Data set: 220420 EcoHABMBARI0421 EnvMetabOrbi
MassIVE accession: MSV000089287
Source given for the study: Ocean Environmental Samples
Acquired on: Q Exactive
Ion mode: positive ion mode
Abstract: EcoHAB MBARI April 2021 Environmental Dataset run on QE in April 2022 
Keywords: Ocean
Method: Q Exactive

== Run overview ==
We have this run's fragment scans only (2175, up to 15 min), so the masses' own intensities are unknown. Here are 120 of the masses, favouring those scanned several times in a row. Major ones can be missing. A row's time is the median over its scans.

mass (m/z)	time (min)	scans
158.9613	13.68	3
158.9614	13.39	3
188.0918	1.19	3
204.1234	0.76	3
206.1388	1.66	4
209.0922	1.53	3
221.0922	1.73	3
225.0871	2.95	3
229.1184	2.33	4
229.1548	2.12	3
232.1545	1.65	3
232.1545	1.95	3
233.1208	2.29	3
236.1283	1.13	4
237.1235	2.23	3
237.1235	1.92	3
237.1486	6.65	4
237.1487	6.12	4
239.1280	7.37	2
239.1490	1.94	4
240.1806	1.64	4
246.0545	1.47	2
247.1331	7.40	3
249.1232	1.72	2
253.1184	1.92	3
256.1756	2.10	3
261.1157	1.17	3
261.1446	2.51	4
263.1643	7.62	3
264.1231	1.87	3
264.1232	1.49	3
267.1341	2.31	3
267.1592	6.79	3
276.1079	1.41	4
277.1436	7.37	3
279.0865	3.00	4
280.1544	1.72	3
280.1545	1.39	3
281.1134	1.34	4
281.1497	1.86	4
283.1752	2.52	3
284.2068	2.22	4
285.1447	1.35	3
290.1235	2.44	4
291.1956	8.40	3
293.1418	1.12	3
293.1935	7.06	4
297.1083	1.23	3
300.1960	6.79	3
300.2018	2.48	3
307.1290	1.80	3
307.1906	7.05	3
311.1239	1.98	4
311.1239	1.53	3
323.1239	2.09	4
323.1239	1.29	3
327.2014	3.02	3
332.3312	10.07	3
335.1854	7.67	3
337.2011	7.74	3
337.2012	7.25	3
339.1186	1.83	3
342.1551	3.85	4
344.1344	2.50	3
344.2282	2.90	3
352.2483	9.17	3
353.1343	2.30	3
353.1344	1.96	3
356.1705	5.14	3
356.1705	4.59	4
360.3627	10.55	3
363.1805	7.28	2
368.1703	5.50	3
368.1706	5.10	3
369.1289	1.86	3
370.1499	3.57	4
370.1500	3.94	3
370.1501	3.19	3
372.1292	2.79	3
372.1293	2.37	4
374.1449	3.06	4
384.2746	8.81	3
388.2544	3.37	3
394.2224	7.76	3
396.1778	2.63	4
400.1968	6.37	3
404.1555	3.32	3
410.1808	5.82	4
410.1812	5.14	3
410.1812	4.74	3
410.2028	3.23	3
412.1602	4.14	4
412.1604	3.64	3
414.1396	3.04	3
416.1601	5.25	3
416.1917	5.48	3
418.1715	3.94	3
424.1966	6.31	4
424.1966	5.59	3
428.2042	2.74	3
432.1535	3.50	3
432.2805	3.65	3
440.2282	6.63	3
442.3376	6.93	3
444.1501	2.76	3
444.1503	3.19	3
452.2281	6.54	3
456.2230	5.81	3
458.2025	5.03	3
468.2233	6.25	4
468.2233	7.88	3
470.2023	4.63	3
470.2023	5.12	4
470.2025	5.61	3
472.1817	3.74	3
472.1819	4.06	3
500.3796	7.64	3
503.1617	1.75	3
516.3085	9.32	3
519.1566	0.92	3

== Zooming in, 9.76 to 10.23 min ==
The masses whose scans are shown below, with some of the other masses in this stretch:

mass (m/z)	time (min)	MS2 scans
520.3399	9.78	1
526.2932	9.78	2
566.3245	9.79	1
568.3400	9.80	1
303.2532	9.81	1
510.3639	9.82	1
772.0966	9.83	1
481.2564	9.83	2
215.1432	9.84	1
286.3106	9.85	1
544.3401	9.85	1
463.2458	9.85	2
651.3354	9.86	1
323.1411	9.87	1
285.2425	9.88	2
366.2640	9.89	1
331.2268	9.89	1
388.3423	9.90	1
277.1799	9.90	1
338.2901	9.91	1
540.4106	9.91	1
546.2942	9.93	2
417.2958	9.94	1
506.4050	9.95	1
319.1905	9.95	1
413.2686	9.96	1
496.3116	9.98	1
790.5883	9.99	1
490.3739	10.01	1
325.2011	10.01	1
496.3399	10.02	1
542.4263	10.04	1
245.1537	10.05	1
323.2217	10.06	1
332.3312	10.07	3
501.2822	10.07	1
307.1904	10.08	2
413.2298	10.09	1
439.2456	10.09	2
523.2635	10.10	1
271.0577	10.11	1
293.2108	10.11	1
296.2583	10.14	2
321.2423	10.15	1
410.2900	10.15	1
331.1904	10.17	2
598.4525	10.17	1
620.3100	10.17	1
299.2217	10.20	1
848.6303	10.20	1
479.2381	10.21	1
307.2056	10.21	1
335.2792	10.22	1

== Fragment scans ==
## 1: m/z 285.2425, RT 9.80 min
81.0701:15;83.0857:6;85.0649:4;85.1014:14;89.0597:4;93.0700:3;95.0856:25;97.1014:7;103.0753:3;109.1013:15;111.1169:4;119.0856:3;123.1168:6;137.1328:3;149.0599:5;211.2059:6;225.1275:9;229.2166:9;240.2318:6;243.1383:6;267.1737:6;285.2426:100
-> The ion is C17H33O3+. Estimated probability 1.00.
Peak assignments:
m/z 285.2426 C17H33O3+ (precursor)
m/z 229.2166 C14H29O2+ (loss of C3H4O)
m/z 211.2059 C14H27O+ (loss of C3H6O2)
m/z 137.1328 C10H17+
m/z 123.1168 C9H15+
m/z 119.0856 C9H11+
m/z 111.1169 C8H15+
m/z 109.1013 C8H13+
m/z 103.0753 C5H11O2+
m/z 97.1014 C7H13+
m/z 95.0856 C7H11+
m/z 93.0700 C7H9+
m/z 85.1014 C6H13+
m/z 85.0649 C5H9O+
m/z 83.0857 C6H11+
m/z 81.0701 C6H9+

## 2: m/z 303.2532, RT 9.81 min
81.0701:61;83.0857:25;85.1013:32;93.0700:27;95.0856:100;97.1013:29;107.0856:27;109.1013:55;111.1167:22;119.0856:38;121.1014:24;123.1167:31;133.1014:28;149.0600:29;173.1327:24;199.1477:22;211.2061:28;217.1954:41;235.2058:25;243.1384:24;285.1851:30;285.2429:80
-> Tentatively the lipid MG 14:0 (C17H34O4, [M+H]+). Estimated probability 0.61.
Peak assignments:
m/z 285.2429 C17H33O3+ (loss of H2O)
m/z 235.2058 C16H27O+
m/z 217.1954 C16H25+
m/z 211.2061 C14H27O+ (loss of C3H8O3)
m/z 133.1014 C10H13+
m/z 123.1167 C9H15+
m/z 121.1014 C9H13+
m/z 119.0856 C9H11+
m/z 111.1167 C8H15+
m/z 109.1013 C8H13+
m/z 107.0856 C8H11+
m/z 97.1013 C7H13+
m/z 95.0856 C7H11+
m/z 93.0700 C7H9+
m/z 85.1013 C6H13+
m/z 83.0857 C6H11+
m/z 81.0701 C6H9+

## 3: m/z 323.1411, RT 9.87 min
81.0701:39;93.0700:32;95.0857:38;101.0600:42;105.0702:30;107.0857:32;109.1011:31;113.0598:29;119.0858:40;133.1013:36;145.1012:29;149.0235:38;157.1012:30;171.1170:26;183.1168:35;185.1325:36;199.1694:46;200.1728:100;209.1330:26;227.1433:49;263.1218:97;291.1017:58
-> Likely formula C18H23ClO3 ([M+H]+, ion C18H24ClO3+). A better scan would help confirm this. Estimated probability 0.78.
Peak assignments:
m/z 227.1433 C16H19O+ (loss of C2H5ClO2)
m/z 209.1330 C16H17+
m/z 185.1325 C14H17+
m/z 183.1168 C14H15+
m/z 171.1170 C13H15+
m/z 157.1012 C12H13+
m/z 149.0235 C8H5O3+
m/z 145.1012 C11H13+
m/z 133.1013 C10H13+
m/z 119.0858 C9H11+
m/z 113.0598 C6H9O2+
m/z 109.1011 C8H13+
m/z 107.0857 C8H11+
m/z 105.0702 C8H9+
m/z 101.0600 C5H9O2+
m/z 95.0857 C7H11+
m/z 93.0700 C7H9+
m/z 81.0701 C6H9+

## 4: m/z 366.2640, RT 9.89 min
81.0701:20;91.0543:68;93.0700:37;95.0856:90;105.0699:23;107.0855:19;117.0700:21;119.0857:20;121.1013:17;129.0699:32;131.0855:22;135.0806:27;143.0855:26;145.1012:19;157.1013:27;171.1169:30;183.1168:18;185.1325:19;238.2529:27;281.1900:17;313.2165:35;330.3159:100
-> The ion is C21H36NO4+. Estimated probability 1.00.
Peak assignments:
m/z 313.2165 C21H29O2+ (loss of 2 H2O + NH3)
m/z 281.1900 C20H25O+
m/z 238.2529 C16H32N+
m/z 185.1325 C14H17+
m/z 183.1168 C14H15+
m/z 171.1169 C13H15+
m/z 157.1013 C12H13+
m/z 145.1012 C11H13+
m/z 143.0855 C11H11+
m/z 135.0806 C9H11O+
m/z 131.0855 C10H11+
m/z 129.0699 C10H9+
m/z 121.1013 C9H13+
m/z 119.0857 C9H11+
m/z 117.0700 C9H9+
m/z 107.0855 C8H11+
m/z 105.0699 C8H9+
m/z 95.0856 C7H11+
m/z 93.0700 C7H9+
m/z 91.0543 C7H7+
m/z 81.0701 C6H9+

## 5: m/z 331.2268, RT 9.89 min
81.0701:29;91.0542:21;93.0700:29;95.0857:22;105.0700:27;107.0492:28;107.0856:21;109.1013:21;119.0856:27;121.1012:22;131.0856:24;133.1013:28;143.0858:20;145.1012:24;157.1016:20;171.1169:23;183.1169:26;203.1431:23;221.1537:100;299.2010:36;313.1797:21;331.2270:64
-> The ion is C21H31O3+. Estimated probability 1.00.
Peak assignments:
m/z 331.2270 C21H31O3+ (precursor)
m/z 299.2010 C20H27O2+ (loss of CH4O)
m/z 221.1537 C14H21O2+
m/z 203.1431 C14H19O+
m/z 183.1169 C14H15+
m/z 171.1169 C13H15+
m/z 157.1016 C12H13+
m/z 145.1012 C11H13+
m/z 143.0858 C11H11+
m/z 133.1013 C10H13+
m/z 131.0856 C10H11+
m/z 121.1012 C9H13+
m/z 119.0856 C9H11+
m/z 109.1013 C8H13+
m/z 107.0856 C8H11+
m/z 107.0492 C7H7O+
m/z 105.0700 C8H9+
m/z 95.0857 C7H11+
m/z 93.0700 C7H9+
m/z 91.0542 C7H7+
m/z 81.0701 C6H9+

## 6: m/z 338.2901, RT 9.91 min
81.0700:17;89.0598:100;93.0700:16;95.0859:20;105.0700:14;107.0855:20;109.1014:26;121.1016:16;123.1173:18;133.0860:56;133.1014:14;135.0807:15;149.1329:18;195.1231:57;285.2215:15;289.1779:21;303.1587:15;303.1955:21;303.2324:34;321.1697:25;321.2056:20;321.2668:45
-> Tentatively 2-[2-[2-(2-nonoxyethoxy)ethoxy]ethoxy]ethanol, CCCCCCCCCOCCOCCOCCOCCO or a related isomer (C17H36O5, [M+NH4]+). Estimated probability 0.51.
Peak assignments:
m/z 195.1231 C8H19O5+
m/z 149.1329 C11H17+
m/z 135.0807 C9H11O+
m/z 133.1014 C10H13+
m/z 123.1173 C9H15+
m/z 121.1016 C9H13+
m/z 109.1014 C8H13+
m/z 107.0855 C8H11+
m/z 105.0700 C8H9+
m/z 95.0859 C7H11+
m/z 93.0700 C7H9+
m/z 81.0700 C6H9+
Possible structures for C17H36O5 [M+NH4]+ (probability):
2-[2-[2-(2-nonoxyethoxy)ethoxy]ethoxy]ethanol, CCCCCCCCCOCCOCCOCCOCCO, p=34%
other, p=66%

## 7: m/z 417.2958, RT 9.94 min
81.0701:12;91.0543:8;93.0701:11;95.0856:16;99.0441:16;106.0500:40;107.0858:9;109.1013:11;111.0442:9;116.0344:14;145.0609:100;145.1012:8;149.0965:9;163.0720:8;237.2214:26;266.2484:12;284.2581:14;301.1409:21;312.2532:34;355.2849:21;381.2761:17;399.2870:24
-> Likely formula C21H40N2O6 ([M+H]+, ion C21H41N2O6+). Estimated probability 0.94. Likely class: Carboxylic acids and derivatives.
Peak assignments:
m/z 381.2761 C21H37N2O4+ (loss of 2 H2O)
m/z 312.2532 C18H34NO3+
m/z 284.2581 C17H34NO2+
m/z 266.2484 C17H32NO+
m/z 237.2214 C16H29O+
m/z 163.0720 C5H11N2O4+
m/z 149.0965 C10H13O+
m/z 145.1012 C11H13+
m/z 145.0609 C5H9N2O3+
m/z 116.0344 C4H6NO3+
m/z 111.0442 C6H7O2+
m/z 109.1013 C8H13+
m/z 107.0858 C8H11+
m/z 106.0500 C3H8NO3+
m/z 99.0441 C5H7O2+
m/z 95.0856 C7H11+
m/z 93.0701 C7H9+
m/z 91.0543 C7H7+
m/z 81.0701 C6H9+
Possible structures for C21H40N2O6 [M+H]+ (probability):
CCCCCCCCCCCCCC(O)CC(=O)NCC(=O)NC(CO)C(=O)O (in silico), p=12%
CC(C)CCCCCCCCCCC(O)CC(=O)NCC(=O)NC(CO)C(=O)O (in silico), p=6%
other, p=82%

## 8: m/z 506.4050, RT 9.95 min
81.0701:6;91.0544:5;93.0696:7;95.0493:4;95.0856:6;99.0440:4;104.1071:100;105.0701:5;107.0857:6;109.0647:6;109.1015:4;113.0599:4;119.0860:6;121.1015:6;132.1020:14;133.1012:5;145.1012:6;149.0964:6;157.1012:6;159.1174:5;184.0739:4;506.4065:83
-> Tentative formulas, best first: C27H56NO7+, score 0.83. Assuming C27H56NO7+: peaks explained: 159.1174 C12H15+, 157.1012 C12H13+, 149.0964 C10H13O+, 145.1012 C11H13+, 133.1012 C10H13+, 121.1015 C9H13+, 119.0860 C9H11+, 113.0599 C6H9O2+, 109.1015 C8H13+, 109.0647 C7H9O+, 107.0857 C8H11+, 105.0701 C8H9+, 99.0440 C5H7O2+, 95.0856 C7H11+, 95.0493 C6H7O+, 93.0696 C7H9+, 91.0544 C7H7+, 81.0701 C6H9+.

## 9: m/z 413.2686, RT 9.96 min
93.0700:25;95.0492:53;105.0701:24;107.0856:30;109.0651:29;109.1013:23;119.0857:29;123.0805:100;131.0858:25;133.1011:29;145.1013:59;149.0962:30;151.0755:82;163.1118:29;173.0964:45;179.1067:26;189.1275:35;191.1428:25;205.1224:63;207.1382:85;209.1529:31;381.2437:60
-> The ion is C26H37O4+. Estimated probability 0.98.
Peak assignments:
m/z 381.2437 C25H33O3+ (loss of CH4O)
m/z 209.1529 C13H21O2+
m/z 207.1382 C13H19O2+
m/z 205.1224 C13H17O2+
m/z 191.1428 C13H19O+
m/z 189.1275 C13H17O+
m/z 179.1067 C11H15O2+
m/z 173.0964 C12H13O+
m/z 163.1118 C11H15O+
m/z 151.0755 C9H11O2+
m/z 149.0962 C10H13O+
m/z 145.1013 C11H13+
m/z 133.1011 C10H13+
m/z 131.0858 C10H11+
m/z 123.0805 C8H11O+
m/z 119.0857 C9H11+
m/z 109.1013 C8H13+
m/z 109.0651 C7H9O+
m/z 107.0856 C8H11+
m/z 105.0701 C8H9+
m/z 95.0492 C6H7O+
m/z 93.0700 C7H9+

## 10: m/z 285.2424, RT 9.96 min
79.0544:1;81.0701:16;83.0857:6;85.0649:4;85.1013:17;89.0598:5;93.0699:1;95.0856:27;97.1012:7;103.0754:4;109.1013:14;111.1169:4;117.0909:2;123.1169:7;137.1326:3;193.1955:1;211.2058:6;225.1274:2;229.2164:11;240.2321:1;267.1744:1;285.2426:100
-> Comes out with scan 2, and together they fit one molecule, C17H34O4, as [M+H]+ there and [M+H-H2O]+ here. So this ion is probably C17H33O3+.
Peak assignments:
m/z 285.2426 C17H33O3+ (precursor)
m/z 229.2164 C14H29O2+ (loss of C3H4O)
m/z 211.2058 C14H27O+ (loss of C3H6O2)
m/z 193.1955 C14H25+ (loss of C3H8O3)
m/z 137.1326 C10H17+
m/z 123.1169 C9H15+
m/z 117.0909 C6H13O2+
m/z 111.1169 C8H15+
m/z 109.1013 C8H13+
m/z 103.0754 C5H11O2+
m/z 97.1012 C7H13+
m/z 95.0856 C7H11+
m/z 85.1013 C6H13+
m/z 85.0649 C5H9O+
m/z 83.0857 C6H11+
m/z 81.0701 C6H9+

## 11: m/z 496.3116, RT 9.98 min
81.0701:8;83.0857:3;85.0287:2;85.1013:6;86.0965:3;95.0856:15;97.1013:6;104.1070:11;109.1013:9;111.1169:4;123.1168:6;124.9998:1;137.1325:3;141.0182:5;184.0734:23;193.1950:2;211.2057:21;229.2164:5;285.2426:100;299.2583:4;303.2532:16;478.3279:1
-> Likely formula C23H42O10 ([M+NH4]+, ion C23H46NO10+). Estimated probability 1.00. Likely class: Fatty Acyls.
Peak assignments:
m/z 303.2532 C17H35O4+
m/z 285.2426 C17H33O3+
m/z 229.2164 C14H29O2+
m/z 211.2057 C14H27O+
m/z 141.0182 C6H5O4+
m/z 123.1168 C9H15+
m/z 111.1169 C8H15+
m/z 109.1013 C8H13+
m/z 97.1013 C7H13+
m/z 95.0856 C7H11+
m/z 85.1013 C6H13+
m/z 81.0701 C6H9+

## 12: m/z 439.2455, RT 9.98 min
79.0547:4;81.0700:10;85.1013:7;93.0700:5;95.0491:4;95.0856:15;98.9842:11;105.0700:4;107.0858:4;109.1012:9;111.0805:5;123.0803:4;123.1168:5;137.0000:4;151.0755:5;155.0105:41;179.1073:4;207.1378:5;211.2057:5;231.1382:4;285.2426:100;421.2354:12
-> Probably LPG 14:0, C20H41O9P, as [M+H-H2O]+. Estimated probability 0.70.
Peak assignments:
m/z 421.2354 C20H38O7P+ (loss of H2O)
m/z 285.2426 C17H33O3+
m/z 231.1382 C15H19O2+
m/z 211.2057 C14H27O+
m/z 207.1378 C13H19O2+
m/z 155.0105 C3H8O5P+
m/z 151.0755 C9H11O2+
m/z 123.1168 C9H15+
m/z 123.0803 C8H11O+
m/z 111.0805 C7H11O+
m/z 109.1012 C8H13+
m/z 107.0858 C8H11+
m/z 98.9842 H4O4P+
m/z 95.0856 C7H11+
m/z 93.0700 C7H9+
m/z 85.1013 C6H13+
m/z 81.0700 C6H9+

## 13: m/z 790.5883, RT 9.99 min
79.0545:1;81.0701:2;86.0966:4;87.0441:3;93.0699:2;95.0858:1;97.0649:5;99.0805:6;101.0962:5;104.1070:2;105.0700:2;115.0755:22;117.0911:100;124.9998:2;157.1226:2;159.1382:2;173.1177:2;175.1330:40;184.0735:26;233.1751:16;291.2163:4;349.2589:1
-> [M+NH4]+ of C39H80O14, probably CC(O)COC(C)COC(C)COC(C)COC(C)COC(C)COC(C)COC(C)COC(C)COC(C)COC(C)COC(C)COC(C)CO. Estimated probability 0.75. Likely class: Organooxygen compounds.
Peak assignments:
m/z 233.1751 C12H25O4+
m/z 175.1330 C9H19O3+
m/z 117.0911 C6H13O2+
m/z 115.0755 C6H11O2+
m/z 101.0962 C6H13O+
m/z 99.0805 C6H11O+
m/z 97.0649 C6H9O+
Possible structures for C39H80O14 [M+NH4]+ (probability):
CC(O)COC(C)COC(C)COC(C)COC(C)COC(C)COC(C)COC(C)COC(C)COC(C)COC(C)COC(C)COC(C)CO, p=75%
other, p=25%

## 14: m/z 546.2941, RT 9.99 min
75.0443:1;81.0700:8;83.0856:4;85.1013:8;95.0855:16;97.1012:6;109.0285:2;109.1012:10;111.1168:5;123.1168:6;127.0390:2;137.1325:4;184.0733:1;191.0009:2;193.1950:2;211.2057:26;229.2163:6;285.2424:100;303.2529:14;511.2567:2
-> Tentatively the lipid SQMG 14:0 (C23H44O11S, [M+NH4]+). Estimated probability 0.67.
Peak assignments:
m/z 303.2529 C17H35O4+
m/z 285.2424 C17H33O3+
m/z 229.2163 C14H29O2+
m/z 211.2057 C14H27O+
m/z 123.1168 C9H15+
m/z 111.1168 C8H15+
m/z 109.1012 C8H13+
m/z 97.1012 C7H13+
m/z 95.0855 C7H11+
m/z 85.1013 C6H13+
m/z 81.0700 C6H9+

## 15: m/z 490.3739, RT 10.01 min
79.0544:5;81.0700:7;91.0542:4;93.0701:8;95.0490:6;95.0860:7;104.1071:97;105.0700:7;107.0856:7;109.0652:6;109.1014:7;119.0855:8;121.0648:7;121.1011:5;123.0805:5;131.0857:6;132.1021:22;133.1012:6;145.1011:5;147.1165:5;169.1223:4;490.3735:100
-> Tentatively LDGCC 16:0, CCCCCCCCCCCCCCCC(=O)OCC(O)COC(OCC[N+](C)(C)C)C(=O)[O-] or a related isomer (C26H51NO7, [M+H]+). Estimated probability 0.67.
Peak assignments:
m/z 490.3735 C26H52NO7+ (precursor)
m/z 169.1223 C10H17O2+
m/z 147.1165 C11H15+
m/z 145.1011 C11H13+
m/z 133.1012 C10H13+
m/z 132.1021 C6H14NO2+
m/z 131.0857 C10H11+
m/z 123.0805 C8H11O+
m/z 121.1011 C9H13+
m/z 121.0648 C8H9O+
m/z 119.0855 C9H11+
m/z 109.1014 C8H13+
m/z 109.0652 C7H9O+
m/z 107.0856 C8H11+
m/z 105.0700 C8H9+
m/z 104.1071 C5H14NO+
m/z 95.0860 C7H11+
m/z 95.0490 C6H7O+
m/z 93.0701 C7H9+
m/z 91.0542 C7H7+
m/z 81.0700 C6H9+
m/z 79.0544 C6H7+

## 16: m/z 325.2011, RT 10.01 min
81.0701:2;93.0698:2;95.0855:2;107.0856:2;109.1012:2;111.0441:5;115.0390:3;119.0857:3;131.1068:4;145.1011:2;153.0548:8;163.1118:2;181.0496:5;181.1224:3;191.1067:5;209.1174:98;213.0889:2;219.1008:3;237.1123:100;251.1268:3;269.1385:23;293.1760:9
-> Likely formula C18H28O5 ([M+H]+, ion C18H29O5+). Estimated probability 0.83.
Peak assignments:
m/z 269.1385 C14H21O5+ (loss of C4H8)
m/z 237.1123 C13H17O4+ (loss of C5H12O)
m/z 209.1174 C12H17O3+
m/z 191.1067 C12H15O2+
m/z 181.0496 C9H9O4+
m/z 153.0548 C8H9O3+
m/z 131.1068 C7H15O2+
m/z 111.0441 C6H7O2+

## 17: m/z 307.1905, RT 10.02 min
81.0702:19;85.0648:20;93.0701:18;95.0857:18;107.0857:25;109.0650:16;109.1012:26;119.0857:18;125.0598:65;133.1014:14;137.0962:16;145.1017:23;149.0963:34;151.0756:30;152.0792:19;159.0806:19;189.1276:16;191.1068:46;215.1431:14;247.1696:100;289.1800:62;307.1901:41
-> The ion is C18H27O4+. Estimated probability 0.99.
Peak assignments:
m/z 307.1901 C18H27O4+ (precursor)
m/z 289.1800 C18H25O3+ (loss of H2O)
m/z 247.1696 C16H23O2+ (loss of C2H4O2)
m/z 215.1431 C15H19O+ (loss of C3H8O3)
m/z 191.1068 C12H15O2+
m/z 189.1276 C13H17O+
m/z 159.0806 C11H11O+
m/z 151.0756 C9H11O2+
m/z 149.0963 C10H13O+
m/z 145.1017 C11H13+
m/z 137.0962 C9H13O+
m/z 133.1014 C10H13+
m/z 125.0598 C7H9O2+
m/z 119.0857 C9H11+
m/z 109.1012 C8H13+
m/z 109.0650 C7H9O+
m/z 107.0857 C8H11+
m/z 95.0857 C7H11+
m/z 93.0701 C7H9+
m/z 85.0648 C5H9O+
m/z 81.0702 C6H9+

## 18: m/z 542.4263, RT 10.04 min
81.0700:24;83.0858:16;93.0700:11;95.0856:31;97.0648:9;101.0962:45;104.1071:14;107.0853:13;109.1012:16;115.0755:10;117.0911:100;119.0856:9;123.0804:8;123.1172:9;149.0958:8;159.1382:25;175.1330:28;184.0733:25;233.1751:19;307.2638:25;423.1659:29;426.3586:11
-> Likely formula C27H56O9 ([M+NH4]+, ion C27H60NO9+). Estimated probability 0.92.
Peak assignments:
m/z 426.3586 C25H48NO4+
m/z 233.1751 C12H25O4+
m/z 175.1330 C9H19O3+
m/z 159.1382 C9H19O2+
m/z 149.0958 C10H13O+
m/z 123.1172 C9H15+
m/z 123.0804 C8H11O+
m/z 119.0856 C9H11+
m/z 117.0911 C6H13O2+
m/z 115.0755 C6H11O2+
m/z 109.1012 C8H13+
m/z 107.0853 C8H11+
m/z 101.0962 C6H13O+
m/z 97.0648 C6H9O+
m/z 95.0856 C7H11+
m/z 93.0700 C7H9+
m/z 83.0858 C6H11+
m/z 81.0700 C6H9+
Possible structures for C27H56O9 [M+NH4]+ (probability):
CCCOC(C)COC(C)COC(C)COC(C)COC(C)COC(C)COC(C)COC(C)CO, p=17%
CC(O)COC(C)COC(C)COC(C)COC(C)COC(C)COC(C)COC(C)COC(C)C (in silico), p=10%
other, p=73%

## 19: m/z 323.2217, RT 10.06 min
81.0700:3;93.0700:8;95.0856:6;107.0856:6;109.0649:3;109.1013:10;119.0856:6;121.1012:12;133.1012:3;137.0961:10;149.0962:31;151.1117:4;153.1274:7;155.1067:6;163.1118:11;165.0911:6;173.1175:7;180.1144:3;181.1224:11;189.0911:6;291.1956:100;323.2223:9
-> Tentatively the lipid FA 18:4;O2 methyl ester (C19H30O4, [M+H]+). Estimated probability 0.55.
Peak assignments:
m/z 323.2223 C19H31O4+ (precursor)
m/z 291.1956 C18H27O3+ (loss of CH4O)
m/z 181.1224 C11H17O2+
m/z 173.1175 C9H17O3+
m/z 165.0911 C10H13O2+
m/z 163.1118 C11H15O+
m/z 155.1067 C9H15O2+
m/z 153.1274 C10H17O+
m/z 151.1117 C10H15O+
m/z 149.0962 C10H13O+
m/z 137.0961 C9H13O+
m/z 121.1012 C9H13+
m/z 119.0856 C9H11+
m/z 109.1013 C8H13+
m/z 107.0856 C8H11+
m/z 95.0856 C7H11+
m/z 93.0700 C7H9+

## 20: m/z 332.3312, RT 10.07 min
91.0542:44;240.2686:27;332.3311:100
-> Benzyl-dimethyl-tetradecylammonium, CCCCCCCCCCCCCC[N+](C)(C)Cc1ccccc1 or a close isomer (C23H42N, [M]+). Estimated probability 0.97. Likely class: Benzene and substituted derivatives.
Peak assignments:
m/z 332.3311 C23H42N+ (precursor)
m/z 240.2686 C16H34N+ (loss of C7H8)
m/z 91.0542 C7H7+

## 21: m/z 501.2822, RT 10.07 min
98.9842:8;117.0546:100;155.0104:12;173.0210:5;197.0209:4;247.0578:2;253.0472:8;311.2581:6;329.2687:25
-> Tentatively the lipid LPG 16:0;O (C22H45O10P, [M+H]+). Estimated probability 0.63.
Peak assignments:
m/z 329.2687 C19H37O4+
m/z 311.2581 C19H35O3+
m/z 253.0472 C8H14O7P+
m/z 197.0209 C5H10O6P+
m/z 173.0210 C3H10O6P+
m/z 155.0104 C3H8O5P+
m/z 117.0546 C5H9O3+
m/z 98.9842 H4O4P+

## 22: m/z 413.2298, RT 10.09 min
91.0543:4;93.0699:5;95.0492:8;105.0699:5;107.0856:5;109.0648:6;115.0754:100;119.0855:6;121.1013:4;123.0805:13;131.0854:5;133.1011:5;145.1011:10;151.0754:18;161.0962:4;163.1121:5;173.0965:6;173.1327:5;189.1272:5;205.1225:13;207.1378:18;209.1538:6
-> Low-mass fragments fit 163.1121 C11H15O+, 151.0754 C9H11O2+, 145.1011 C11H13+, 133.1011 C10H13+, 123.0805 C8H11O+, 119.0855 C9H11+, 115.0754 C6H11O2+, 109.0648 C7H9O+, 105.0699 C8H9+, 95.0492 C6H7O+. Tentative formulas, best first: C18H38O8P+, score 0.24; C23H34NaO5+, score 0.10.

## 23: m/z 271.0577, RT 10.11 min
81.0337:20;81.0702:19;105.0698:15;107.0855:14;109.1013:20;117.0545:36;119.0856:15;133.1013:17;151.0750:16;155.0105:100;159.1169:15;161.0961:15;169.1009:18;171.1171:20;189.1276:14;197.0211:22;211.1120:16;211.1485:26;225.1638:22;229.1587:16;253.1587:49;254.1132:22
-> Low-mass fragments fit 119.0856 C9H11+, 117.0545 C5H9O3+, 105.0698 C8H9+, 81.0702 C6H9+, 81.0337 C5H5O+.

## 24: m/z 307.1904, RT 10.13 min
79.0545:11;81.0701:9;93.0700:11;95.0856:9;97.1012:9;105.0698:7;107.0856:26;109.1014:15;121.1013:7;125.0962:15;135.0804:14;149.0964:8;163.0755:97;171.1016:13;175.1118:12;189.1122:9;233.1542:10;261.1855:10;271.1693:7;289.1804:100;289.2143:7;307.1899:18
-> Tentatively the lipid FA 18:5;O2 (C18H26O4, [M+H]+). Estimated probability 0.58.
Peak assignments:
m/z 307.1899 C18H27O4+ (precursor)
m/z 289.1804 C18H25O3+ (loss of H2O)
m/z 271.1693 C18H23O2+ (loss of 2 H2O)
m/z 261.1855 C17H25O2+ (loss of CH2O2)
m/z 233.1542 C15H21O2+ (loss of C3H6O2)
m/z 189.1122 C9H17O4+
m/z 175.1118 C12H15O+
m/z 171.1016 C9H15O3+
m/z 163.0755 C10H11O2+
m/z 149.0964 C10H13O+
m/z 135.0804 C9H11O+
m/z 125.0962 C8H13O+
m/z 121.1013 C9H13+
m/z 109.1014 C8H13+
m/z 107.0856 C8H11+
m/z 105.0698 C8H9+
m/z 97.1012 C7H13+
m/z 95.0856 C7H11+
m/z 93.0700 C7H9+
m/z 81.0701 C6H9+
m/z 79.0545 C6H7+

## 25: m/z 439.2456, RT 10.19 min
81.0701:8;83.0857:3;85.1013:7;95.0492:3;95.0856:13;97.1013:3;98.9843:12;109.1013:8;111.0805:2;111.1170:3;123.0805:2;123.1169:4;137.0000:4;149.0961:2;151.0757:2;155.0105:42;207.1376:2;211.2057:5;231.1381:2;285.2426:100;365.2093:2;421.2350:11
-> The ion is C20H40O8P+. Estimated probability 0.97. Likely class: Glycerophospholipids.
Peak assignments:
m/z 421.2350 C20H38O7P+ (loss of H2O)
m/z 285.2426 C17H33O3+
m/z 211.2057 C14H27O+
m/z 155.0105 C3H8O5P+
m/z 123.1169 C9H15+
m/z 109.1013 C8H13+
m/z 98.9843 H4O4P+
m/z 95.0856 C7H11+
m/z 85.1013 C6H13+
m/z 81.0701 C6H9+

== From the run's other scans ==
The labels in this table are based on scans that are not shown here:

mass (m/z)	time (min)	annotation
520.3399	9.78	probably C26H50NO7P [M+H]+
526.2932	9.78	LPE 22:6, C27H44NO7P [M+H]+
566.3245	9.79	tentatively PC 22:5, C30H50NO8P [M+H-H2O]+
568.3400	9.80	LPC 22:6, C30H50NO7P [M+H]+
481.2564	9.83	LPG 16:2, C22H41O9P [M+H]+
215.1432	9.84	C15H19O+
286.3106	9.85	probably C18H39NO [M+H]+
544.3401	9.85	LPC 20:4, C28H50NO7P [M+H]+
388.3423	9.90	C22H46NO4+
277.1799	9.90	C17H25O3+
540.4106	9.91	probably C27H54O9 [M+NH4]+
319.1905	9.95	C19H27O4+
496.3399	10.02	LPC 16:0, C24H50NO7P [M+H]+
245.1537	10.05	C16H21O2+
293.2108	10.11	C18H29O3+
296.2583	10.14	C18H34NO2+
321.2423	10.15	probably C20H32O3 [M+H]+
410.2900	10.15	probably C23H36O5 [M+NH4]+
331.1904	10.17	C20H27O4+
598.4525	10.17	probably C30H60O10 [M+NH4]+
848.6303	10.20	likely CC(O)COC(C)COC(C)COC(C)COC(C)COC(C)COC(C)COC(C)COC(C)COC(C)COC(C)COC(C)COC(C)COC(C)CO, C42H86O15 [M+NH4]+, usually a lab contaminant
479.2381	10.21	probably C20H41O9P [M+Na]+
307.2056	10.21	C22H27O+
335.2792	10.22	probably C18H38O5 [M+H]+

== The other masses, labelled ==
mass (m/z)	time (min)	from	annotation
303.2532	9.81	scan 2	tentatively MG 14:0, C17H34O4 [M+H]+
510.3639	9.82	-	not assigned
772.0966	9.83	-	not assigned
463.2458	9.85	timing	probably [M+H-H2O]+ of the molecule that gives 481.2564 (LPG 16:2)
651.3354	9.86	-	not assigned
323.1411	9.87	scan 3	probably C18H23ClO3 [M+H]+
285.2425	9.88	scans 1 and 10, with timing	probably [M+H-H2O]+ of the molecule that gives 303.2532 (tentatively MG 14:0)
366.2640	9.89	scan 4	C21H36NO4+
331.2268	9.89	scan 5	C21H31O3+
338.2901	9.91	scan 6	tentatively 2-[2-[2-(2-nonoxyethoxy)ethoxy]ethoxy]ethanol or an isomer, C17H36O5 [M+NH4]+, usually a lab contaminant
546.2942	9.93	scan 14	tentatively SQMG 14:0, C23H44O11S [M+NH4]+
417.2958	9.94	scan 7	probably C21H40N2O6 [M+H]+
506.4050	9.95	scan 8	not assigned
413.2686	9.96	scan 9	C26H37O4+
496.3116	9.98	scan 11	probably C23H42O10 [M+NH4]+
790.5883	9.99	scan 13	likely CC(O)COC(C)COC(C)COC(C)COC(C)COC(C)COC(C)COC(C)COC(C)COC(C)COC(C)COC(C)COC(C)CO, C39H80O14 [M+NH4]+, usually a lab contaminant
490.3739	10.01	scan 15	tentatively LDGCC 16:0 or an isomer, C26H51NO7 [M+H]+
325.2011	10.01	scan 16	probably C18H28O5 [M+H]+
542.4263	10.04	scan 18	probably C27H56O9 [M+NH4]+
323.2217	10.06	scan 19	tentatively FA 18:4;O2 methyl ester, C19H30O4 [M+H]+
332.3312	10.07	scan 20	Benzyl-dimethyl-tetradecylammonium or an isomer, C23H42N [M]+, usually a lab contaminant
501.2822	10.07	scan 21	tentatively LPG 16:0;O, C22H45O10P [M+H]+
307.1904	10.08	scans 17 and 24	tentatively FA 18:5;O2, C18H26O4 [M+H]+
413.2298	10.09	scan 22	not assigned
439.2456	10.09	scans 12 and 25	likely LPG 14:0, C20H41O9P [M+H-H2O]+
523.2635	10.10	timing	probably [M+Na]+ of the molecule that gives 501.2822 (tentatively LPG 16:0;O)
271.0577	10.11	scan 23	not assigned
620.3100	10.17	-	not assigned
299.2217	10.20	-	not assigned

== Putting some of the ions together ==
- At 9.81 min, 2 masses probably come from one molecule, tentatively MG 14:0 (C17H34O4): 303.2532 [M+H]+ and 285.2425 [M+H-H2O]+.
- At 9.83 min, 2 masses probably come from one molecule, LPG 16:2 (C22H41O9P): 481.2564 [M+H]+ and 463.2458 [M+H-H2O]+.
- At 10.07 min, 2 masses probably come from one molecule, tentatively LPG 16:0;O (C22H45O10P): 501.2822 [M+H]+ and 523.2635 [M+Na]+.